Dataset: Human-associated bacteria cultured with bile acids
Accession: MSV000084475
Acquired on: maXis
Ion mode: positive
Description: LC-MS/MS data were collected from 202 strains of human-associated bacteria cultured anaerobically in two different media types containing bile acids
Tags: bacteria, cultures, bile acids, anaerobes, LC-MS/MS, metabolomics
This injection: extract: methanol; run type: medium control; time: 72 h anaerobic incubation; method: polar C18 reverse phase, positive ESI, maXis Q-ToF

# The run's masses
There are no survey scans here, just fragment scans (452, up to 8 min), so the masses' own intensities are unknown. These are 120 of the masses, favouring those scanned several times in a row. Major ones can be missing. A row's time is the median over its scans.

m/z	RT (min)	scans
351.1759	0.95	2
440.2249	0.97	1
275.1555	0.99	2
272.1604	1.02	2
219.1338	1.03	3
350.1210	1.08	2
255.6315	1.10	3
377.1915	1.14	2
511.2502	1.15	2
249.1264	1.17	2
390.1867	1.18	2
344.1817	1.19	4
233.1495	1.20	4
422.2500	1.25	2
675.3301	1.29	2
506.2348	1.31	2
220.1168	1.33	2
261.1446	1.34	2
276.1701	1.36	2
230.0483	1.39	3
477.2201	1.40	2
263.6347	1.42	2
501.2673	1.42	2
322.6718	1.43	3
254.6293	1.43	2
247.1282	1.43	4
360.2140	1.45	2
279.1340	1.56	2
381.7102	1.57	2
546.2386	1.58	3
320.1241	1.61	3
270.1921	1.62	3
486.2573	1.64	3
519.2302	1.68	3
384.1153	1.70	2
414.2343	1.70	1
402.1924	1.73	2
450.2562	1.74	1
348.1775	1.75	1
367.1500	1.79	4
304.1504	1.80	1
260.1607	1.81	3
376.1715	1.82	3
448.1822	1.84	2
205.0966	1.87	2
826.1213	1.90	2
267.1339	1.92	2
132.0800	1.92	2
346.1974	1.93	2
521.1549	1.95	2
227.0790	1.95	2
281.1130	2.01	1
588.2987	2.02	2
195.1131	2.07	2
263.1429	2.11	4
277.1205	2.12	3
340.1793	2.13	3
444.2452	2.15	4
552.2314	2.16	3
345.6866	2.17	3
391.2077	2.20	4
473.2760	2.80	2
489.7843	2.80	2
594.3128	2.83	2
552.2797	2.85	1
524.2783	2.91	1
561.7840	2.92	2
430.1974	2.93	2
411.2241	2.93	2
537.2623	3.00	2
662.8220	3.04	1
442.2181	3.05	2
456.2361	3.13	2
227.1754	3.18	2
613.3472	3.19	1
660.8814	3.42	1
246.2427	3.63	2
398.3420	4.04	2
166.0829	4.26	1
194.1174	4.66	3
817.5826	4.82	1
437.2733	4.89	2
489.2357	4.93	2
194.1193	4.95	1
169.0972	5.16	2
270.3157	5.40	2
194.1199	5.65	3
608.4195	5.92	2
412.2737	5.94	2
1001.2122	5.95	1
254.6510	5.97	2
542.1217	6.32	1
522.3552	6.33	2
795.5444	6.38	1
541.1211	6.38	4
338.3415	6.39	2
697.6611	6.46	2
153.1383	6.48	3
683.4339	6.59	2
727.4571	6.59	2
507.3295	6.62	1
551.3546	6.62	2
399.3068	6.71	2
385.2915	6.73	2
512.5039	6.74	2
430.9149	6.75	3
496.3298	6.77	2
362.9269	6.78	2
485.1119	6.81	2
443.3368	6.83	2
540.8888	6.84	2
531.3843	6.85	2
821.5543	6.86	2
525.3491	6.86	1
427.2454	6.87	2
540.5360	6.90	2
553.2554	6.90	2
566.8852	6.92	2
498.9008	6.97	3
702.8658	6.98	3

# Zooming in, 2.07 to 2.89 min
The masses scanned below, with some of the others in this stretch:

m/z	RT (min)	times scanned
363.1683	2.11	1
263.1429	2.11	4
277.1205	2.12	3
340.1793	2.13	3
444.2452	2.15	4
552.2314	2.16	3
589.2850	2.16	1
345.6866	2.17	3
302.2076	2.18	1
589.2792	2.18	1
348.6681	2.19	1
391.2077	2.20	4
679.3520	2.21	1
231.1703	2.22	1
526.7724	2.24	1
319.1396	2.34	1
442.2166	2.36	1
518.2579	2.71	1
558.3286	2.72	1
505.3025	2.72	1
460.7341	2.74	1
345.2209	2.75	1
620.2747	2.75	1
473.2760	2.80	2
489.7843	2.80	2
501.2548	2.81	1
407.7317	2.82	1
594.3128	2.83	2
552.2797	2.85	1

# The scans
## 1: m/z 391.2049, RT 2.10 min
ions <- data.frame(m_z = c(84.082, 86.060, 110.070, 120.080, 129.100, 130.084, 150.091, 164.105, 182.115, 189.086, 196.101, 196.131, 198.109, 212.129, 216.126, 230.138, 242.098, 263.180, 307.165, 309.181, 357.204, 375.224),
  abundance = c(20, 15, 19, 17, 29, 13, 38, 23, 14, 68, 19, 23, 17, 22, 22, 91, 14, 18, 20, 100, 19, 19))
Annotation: Best ion formula, uncertain: C17H31N2O8+. A better scan would help confirm this.
Peaks:
- m/z 84.082 C5H10N+
- m/z 86.060 C4H8NO+
- m/z 120.080 C8H10N+
- m/z 150.091 C9H12NO+
- m/z 189.086 C7H13N2O4+
- m/z 212.129 C11H18NO3+
- m/z 230.138 C11H20NO4+
- m/z 307.165 C16H23N2O4+
- m/z 309.181 C16H25N2O4+

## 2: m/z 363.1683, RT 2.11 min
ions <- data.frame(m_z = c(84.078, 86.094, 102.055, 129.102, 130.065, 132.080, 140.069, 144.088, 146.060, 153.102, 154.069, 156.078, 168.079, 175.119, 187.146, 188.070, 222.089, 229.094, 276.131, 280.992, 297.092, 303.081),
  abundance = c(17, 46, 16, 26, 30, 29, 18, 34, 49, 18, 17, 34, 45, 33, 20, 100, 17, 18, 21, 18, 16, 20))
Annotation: Best ion formula, uncertain: C14H27N4O5S+. This spectrum alone may not be enough to confirm it.
Peaks:
- m/z 102.055 C4H8NO2+
- m/z 129.102 C6H13N2O+
- m/z 130.065 C9H8N+
- m/z 132.080 C9H10N+
- m/z 140.069 C5H8N4O+•
- m/z 146.060 C9H8NO+
- m/z 153.102 C8H13N2O+
- m/z 154.069 C8H12NS+
- m/z 168.079 C9H12O3+•
- m/z 175.119 C6H15N4O2+
- m/z 188.070 C11H10NO2+
- m/z 222.089 C7H16N3O3S+

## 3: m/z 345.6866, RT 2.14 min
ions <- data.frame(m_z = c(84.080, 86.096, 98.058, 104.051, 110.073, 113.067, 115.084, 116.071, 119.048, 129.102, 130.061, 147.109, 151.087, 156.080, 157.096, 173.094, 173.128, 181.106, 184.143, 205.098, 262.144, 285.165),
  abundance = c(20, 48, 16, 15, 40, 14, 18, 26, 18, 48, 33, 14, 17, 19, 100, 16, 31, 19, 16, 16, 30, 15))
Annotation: Small ions: 116.071 C5H10NO2+, 86.096 C5H12N+, 84.080 C5H10N+. Commonly read as 86.096 (leucine or isoleucine immonium), 84.080 (lysine or pipecolate immonium), though other structures fit. No confident formula. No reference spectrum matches.

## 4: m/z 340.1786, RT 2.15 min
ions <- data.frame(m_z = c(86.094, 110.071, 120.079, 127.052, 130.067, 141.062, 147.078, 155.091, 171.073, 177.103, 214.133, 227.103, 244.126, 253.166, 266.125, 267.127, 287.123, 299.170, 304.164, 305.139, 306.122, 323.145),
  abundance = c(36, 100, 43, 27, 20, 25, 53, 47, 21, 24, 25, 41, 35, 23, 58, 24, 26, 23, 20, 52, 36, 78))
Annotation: Best ion formula, uncertain: C18H22N5O2+. A better scan would help confirm this. Much of the strong signal is not assigned to this ion.

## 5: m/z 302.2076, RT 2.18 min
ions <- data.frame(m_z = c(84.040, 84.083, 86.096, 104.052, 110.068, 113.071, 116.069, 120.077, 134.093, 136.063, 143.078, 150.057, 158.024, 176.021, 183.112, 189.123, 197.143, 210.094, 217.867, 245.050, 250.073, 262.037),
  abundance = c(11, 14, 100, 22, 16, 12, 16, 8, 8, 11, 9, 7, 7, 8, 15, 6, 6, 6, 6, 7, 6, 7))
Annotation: Best ion formula, uncertain: C14H28N3O4+. A better scan would help confirm this.
Peaks:
- m/z 86.096 C5H12N+
- m/z 113.071 C5H9N2O+
- m/z 120.077 C3H10N3O2+
- m/z 134.093 C4H12N3O2+
- m/z 136.063 C7H8N2O+•
- m/z 183.112 C9H15N2O2+
- m/z 189.123 C8H17N2O3+
Possible structures for C14H27N3O4 [M+H]+ (probability):
- Ile-Gly-Ile, CCC(C)C(N)C(=O)NCC(=O)NC(C(=O)O)C(C)CC (0.12)
- Ile-Leu-Gly, CCC(C)C(N)C(=O)NC(CC(C)C)C(=O)NCC(=O)O (0.05)
- Ile-Ile-Gly, CCC(C)C(N)C(=O)NC(C(=O)NCC(=O)O)C(C)CC (0.05)
- Leu-Ile-Gly, CCC(C)C(NC(=O)C(N)CC(C)C)C(=O)NCC(=O)O (0.04)
- something else (0.74)

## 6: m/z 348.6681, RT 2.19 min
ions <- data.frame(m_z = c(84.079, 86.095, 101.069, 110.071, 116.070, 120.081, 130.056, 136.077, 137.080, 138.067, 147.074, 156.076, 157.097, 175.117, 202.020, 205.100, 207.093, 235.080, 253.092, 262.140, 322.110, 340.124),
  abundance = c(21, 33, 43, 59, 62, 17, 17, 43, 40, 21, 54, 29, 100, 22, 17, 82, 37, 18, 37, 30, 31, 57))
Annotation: Small ions: 120.081 C8H10N+, 116.070 C5H10NO2+, 110.071 C5H8N3+. Commonly read as 120.081 (phenylalanine immonium), 110.071 (histidine immonium), though other structures fit. No confident formula. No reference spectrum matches.

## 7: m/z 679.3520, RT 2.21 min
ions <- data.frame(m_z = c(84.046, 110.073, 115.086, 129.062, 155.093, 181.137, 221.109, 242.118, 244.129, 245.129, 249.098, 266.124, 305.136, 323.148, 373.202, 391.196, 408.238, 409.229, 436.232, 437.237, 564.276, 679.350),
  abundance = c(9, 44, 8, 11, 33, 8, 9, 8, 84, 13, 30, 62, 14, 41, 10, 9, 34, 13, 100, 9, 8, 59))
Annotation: Best ion formula, uncertain: C29H47N10O9+.
Peaks:
- m/z 115.086 C5H11N2O+
- m/z 155.093 C6H11N4O+
- m/z 242.118 C15H16NO2+
- m/z 244.129 C10H18N3O4+
- m/z 245.129 C14H17N2O2+
- m/z 564.276 C25H38N7O8+
- m/z 679.350 C29H47N10O9+ precursor
Possible structures for C29H46N10O9 [M+H]+ (probability):
- CC(C)CC(NC(=O)CNC(=O)C(CCC(N)=O)NC(=O)C(N)Cc1cnc[nH]1)C(=O)N1CCCC1C(=O)NC(CCC(N)=O)C(=O)O (0.35)
- CC(NC(=O)C(NC(=O)C(Cc1cnc[nH]1)NC(=O)C(N)CCC(N)=O)C(C)C)C(=O)N1CCCC1C(=O)NC(CCC(N)=O)C(=O)O (in silico) (0.09)
- something else (0.56)

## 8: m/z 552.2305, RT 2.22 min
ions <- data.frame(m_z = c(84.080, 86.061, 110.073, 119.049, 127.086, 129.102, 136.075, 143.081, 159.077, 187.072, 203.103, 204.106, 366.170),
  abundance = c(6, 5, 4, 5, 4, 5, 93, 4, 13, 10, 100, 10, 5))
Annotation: Tentatively CC(NC(=O)C(N)CC(=O)O)C(=O)NC(Cc1ccc(O)cc1)C(=O)N1CCCC1C(=O)NC(CO)C(=O)O or a related isomer (C24H33N5O10, [M+H]+). Class: Polypeptides.
Peaks:
- m/z 119.049 C8H7O+
- m/z 127.086 C6H11N2O+
- m/z 129.102 C6H13N2O+
- m/z 136.075 C8H10NO+
- m/z 143.081 C6H11N2O2+
- m/z 159.077 C6H11N2O3+
- m/z 187.072 C7H11N2O4+
- m/z 203.103 C8H15N2O4+
- m/z 366.170 C22H24NO4+

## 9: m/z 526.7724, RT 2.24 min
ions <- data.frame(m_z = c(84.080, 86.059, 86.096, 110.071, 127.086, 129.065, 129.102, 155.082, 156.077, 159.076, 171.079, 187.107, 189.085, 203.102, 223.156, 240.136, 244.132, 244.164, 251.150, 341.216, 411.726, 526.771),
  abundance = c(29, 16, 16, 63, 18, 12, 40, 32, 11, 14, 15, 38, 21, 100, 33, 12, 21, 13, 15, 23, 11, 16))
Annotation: Small ions: 159.076 C6H11N2O3+, 110.071 C5H8N3+, 86.096 C5H12N+, 86.059 C4H8NO+, 84.080 C5H10N+. Commonly read as 110.071 (histidine immonium), 86.096 (leucine or isoleucine immonium), 84.080 (lysine or pipecolate immonium), though other structures fit. No confident formula. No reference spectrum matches.

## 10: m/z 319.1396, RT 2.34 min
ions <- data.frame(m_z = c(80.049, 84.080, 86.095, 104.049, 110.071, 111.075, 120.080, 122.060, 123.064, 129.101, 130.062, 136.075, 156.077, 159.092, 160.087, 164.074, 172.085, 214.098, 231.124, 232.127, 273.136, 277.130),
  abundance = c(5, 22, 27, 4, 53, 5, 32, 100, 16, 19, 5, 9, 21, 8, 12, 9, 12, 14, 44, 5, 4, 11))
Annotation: Likely formula C15H18N4O4 ([M+H]+, ion C15H19N4O4+). Class: Carboxylic acids and derivatives.
Peaks:
- m/z 80.049 C5H6N+
- m/z 84.080 C5H10N+
- m/z 86.095 C5H12N+
- m/z 104.049 C7H6N+
- m/z 110.071 C5H8N3+
- m/z 120.080 C8H10N+
- m/z 122.060 C7H8NO+
- m/z 129.101 C6H13N2O+
- m/z 130.062 C4H8N3O2+
- m/z 156.077 C6H10N3O2+
- m/z 159.092 C10H11N2+
- m/z 160.087 C9H10N3+
- m/z 231.124 C12H15N4O+
- m/z 277.130 C13H17N4O3+

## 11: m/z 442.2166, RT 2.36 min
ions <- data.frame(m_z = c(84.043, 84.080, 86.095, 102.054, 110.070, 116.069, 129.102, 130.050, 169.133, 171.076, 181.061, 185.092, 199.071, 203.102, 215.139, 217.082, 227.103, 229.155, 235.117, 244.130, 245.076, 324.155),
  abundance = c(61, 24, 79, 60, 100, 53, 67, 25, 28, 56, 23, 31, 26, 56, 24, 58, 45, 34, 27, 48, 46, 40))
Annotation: Small ions: 171.076 C7H11N2O3+, 130.050 C5H8NO3+, 110.070 C5H8N3+, 86.095 C5H12N+, 84.080 C5H10N+. Commonly read as 110.070 (histidine immonium), 86.095 (leucine or isoleucine immonium), 84.080 (lysine or pipecolate immonium), though other structures fit. No confident formula. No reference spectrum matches.

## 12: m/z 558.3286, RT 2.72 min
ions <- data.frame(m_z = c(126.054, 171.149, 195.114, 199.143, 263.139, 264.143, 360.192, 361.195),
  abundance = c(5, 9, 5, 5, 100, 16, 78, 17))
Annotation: Likely CC(C)C(N)C(=O)NC(C(=O)N1CCCC1C(=O)N1CCCC1C(=O)NC(Cc1ccccc1)C(=O)O)C(C)C or a close isomer (C29H43N5O6, [M+H]+). Class: Polypeptides.
Peaks:
- m/z 126.054 C6H8NO2+
- m/z 171.149 C9H19N2O+
- m/z 195.114 C10H15N2O2+
- m/z 199.143 C10H19N2O2+
- m/z 263.139 C14H19N2O3+
- m/z 360.192 C19H26N3O4+

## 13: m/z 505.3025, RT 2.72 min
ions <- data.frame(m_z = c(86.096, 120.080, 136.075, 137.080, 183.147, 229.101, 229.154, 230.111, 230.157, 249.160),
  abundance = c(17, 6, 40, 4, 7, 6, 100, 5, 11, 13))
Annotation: Tentatively CCC(C)C(NC(=O)C1CCCN1C(=O)C(NC(=O)C(N)Cc1ccc(O)cc1)C(C)CC)C(=O)O or a related isomer (C26H40N4O6, [M+H]+).
Peaks:
- m/z 86.096 C5H12N+
- m/z 120.080 C8H10N+
- m/z 136.075 C8H10NO+
- m/z 229.101 C18H13+
- m/z 229.154 C11H21N2O3+
- m/z 249.160 C14H21N2O2+
Possible structures for C26H40N4O6 [M+H]+ (probability):
- CCC(C)C(NC(=O)C1CCCN1C(=O)C(NC(=O)C(N)Cc1ccc(O)cc1)C(C)CC)C(=O)O (0.38)
- CCC(C)C(NC(=O)C1CCCN1C(=O)C(CC(C)C)NC(=O)C(N)Cc1ccc(O)cc1)C(=O)O (in silico) (0.03)
- CCC(C)C(NC(=O)C(N)Cc1ccc(O)cc1)C(=O)N1CCCC1C(=O)NC(CC(C)C)C(=O)O (in silico) (0.03)
- something else (0.56)

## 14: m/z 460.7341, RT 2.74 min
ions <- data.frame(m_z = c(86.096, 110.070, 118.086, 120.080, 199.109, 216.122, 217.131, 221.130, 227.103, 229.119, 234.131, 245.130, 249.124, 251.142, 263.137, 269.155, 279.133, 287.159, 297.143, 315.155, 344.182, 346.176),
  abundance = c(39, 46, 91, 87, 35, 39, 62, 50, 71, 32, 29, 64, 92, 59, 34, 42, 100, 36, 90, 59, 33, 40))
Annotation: Small ions: 120.080 C8H10N+, 118.086 C5H12NO2+, 86.096 C5H12N+. Commonly read as 120.080 (phenylalanine immonium), 86.096 (leucine or isoleucine immonium), though other structures fit. No confident formula. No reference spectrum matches.

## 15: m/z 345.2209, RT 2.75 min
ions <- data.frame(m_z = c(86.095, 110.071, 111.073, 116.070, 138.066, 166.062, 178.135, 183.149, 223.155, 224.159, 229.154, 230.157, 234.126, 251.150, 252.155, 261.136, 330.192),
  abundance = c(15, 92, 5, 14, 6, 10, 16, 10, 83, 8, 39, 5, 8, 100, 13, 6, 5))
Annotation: Likely magnesium adduct ion: MgC13H34N2O5Na+.

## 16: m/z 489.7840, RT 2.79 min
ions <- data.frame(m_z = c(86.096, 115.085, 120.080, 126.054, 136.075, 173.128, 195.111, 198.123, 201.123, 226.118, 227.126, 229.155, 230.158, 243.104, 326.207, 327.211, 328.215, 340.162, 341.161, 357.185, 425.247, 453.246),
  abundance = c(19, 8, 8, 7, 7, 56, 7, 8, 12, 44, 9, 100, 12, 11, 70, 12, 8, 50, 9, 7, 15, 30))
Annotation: Small ions: 120.080 C8H10N+, 86.096 C5H12N+. Commonly read as 86.096 (leucine or isoleucine immonium), though other structures fit. No confident formula. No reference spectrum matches.

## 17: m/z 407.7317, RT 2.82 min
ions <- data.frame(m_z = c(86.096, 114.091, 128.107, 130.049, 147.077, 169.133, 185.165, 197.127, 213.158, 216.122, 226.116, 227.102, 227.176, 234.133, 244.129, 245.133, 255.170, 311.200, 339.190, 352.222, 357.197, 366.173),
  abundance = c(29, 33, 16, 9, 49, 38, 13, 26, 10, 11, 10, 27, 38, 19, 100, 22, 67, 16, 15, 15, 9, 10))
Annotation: Small ions: 128.107 C7H14NO+, 86.096 C5H12N+. Commonly read as 86.096 (leucine or isoleucine immonium), though other structures fit. No confident formula. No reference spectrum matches.

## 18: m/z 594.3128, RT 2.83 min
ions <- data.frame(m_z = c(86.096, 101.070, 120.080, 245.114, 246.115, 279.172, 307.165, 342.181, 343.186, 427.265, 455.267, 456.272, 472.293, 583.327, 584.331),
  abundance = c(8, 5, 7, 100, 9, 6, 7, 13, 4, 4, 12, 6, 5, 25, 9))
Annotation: Small ions: 120.080 C8H10N+, 101.070 C4H9N2O+, 86.096 C5H12N+. No confident formula. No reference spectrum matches.

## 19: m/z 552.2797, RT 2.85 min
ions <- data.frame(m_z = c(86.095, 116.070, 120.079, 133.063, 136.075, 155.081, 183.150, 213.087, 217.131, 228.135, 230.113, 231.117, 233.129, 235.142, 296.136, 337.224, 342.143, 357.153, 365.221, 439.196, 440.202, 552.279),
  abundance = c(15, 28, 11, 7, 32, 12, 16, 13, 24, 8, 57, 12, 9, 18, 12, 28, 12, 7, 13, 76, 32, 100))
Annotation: Tentatively CCC(C)C(NC(=O)C1CCCN1C(=O)C(Cc1ccccc1)NC(=O)C1CCCN1C(=O)CN)C(=O)O or a related isomer (C27H39N5O6, [M+Na]+).
Peaks:
- m/z 116.070 C5H10NO2+
- m/z 120.079 C6H11NNa+
- m/z 136.075 C8H10NO+
- m/z 155.081 C7H11N2O2+
- m/z 183.150 C10H19N2O+
- m/z 213.087 C9H13N2O4+
- m/z 217.131 C11H18N2NaO+
- m/z 230.113 C9H16N3O4+
- m/z 233.129 C13H17N2O2+
- m/z 235.142 C11H20N2NaO2+
- m/z 357.153 C16H22N4NaO4+
- m/z 440.202 C23H31NNaO6+
- m/z 552.279 C27H39N5NaO6+ precursor
Possible structures for C27H39N5O6 [M+Na]+ (probability):
- CCC(C)C(NC(=O)C1CCCN1C(=O)C(Cc1ccccc1)NC(=O)C1CCCN1C(=O)CN)C(=O)O (0.11)
- CC(C)CC(NC(=O)C1CCCN1C(=O)C(Cc1ccccc1)NC(=O)C1CCCN1C(=O)CN)C(=O)O (0.05)
- something else (0.84)

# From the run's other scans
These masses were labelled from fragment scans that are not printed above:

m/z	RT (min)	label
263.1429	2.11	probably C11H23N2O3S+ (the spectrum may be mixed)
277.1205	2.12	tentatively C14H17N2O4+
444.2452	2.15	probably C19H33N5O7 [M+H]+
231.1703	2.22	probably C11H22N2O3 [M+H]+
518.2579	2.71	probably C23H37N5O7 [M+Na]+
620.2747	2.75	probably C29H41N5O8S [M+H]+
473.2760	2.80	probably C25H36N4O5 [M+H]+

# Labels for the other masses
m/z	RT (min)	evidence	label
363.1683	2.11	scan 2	tentatively C14H27N4O5S+
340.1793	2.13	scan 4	tentatively C18H22N5O2+ (the spectrum may be mixed)
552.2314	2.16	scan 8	tentatively CC(NC(=O)C(N)CC(=O)O)C(=O)NC(Cc1ccc(O)cc1)C(=O)N1CCCC1C(=O)NC(CO)C(=O)O or an isomer, C24H33N5O10 [M+H]+
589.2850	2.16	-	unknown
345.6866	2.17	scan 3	unknown
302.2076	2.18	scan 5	tentatively C14H28N3O4+
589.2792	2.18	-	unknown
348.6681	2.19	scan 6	unknown
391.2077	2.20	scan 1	tentatively C17H31N2O8+
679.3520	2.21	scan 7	tentatively C29H47N10O9+
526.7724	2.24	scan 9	unknown
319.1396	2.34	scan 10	probably C15H18N4O4 [M+H]+
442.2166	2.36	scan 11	unknown
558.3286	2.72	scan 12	likely CC(C)C(N)C(=O)NC(C(=O)N1CCCC1C(=O)N1CCCC1C(=O)NC(Cc1ccccc1)C(=O)O)C(C)C or an isomer, C29H43N5O6 [M+H]+
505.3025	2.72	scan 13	tentatively CCC(C)C(NC(=O)C1CCCN1C(=O)C(NC(=O)C(N)Cc1ccc(O)cc1)C(C)CC)C(=O)O or an isomer, C26H40N4O6 [M+H]+
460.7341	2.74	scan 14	unknown
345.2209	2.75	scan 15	probably a magnesium adduct ion
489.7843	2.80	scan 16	unknown
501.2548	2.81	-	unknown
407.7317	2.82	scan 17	unknown
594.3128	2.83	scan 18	unknown
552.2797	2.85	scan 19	tentatively CCC(C)C(NC(=O)C1CCCN1C(=O)C(Cc1ccccc1)NC(=O)C1CCCN1C(=O)CN)C(=O)O or an isomer, C27H39N5O6 [M+Na]+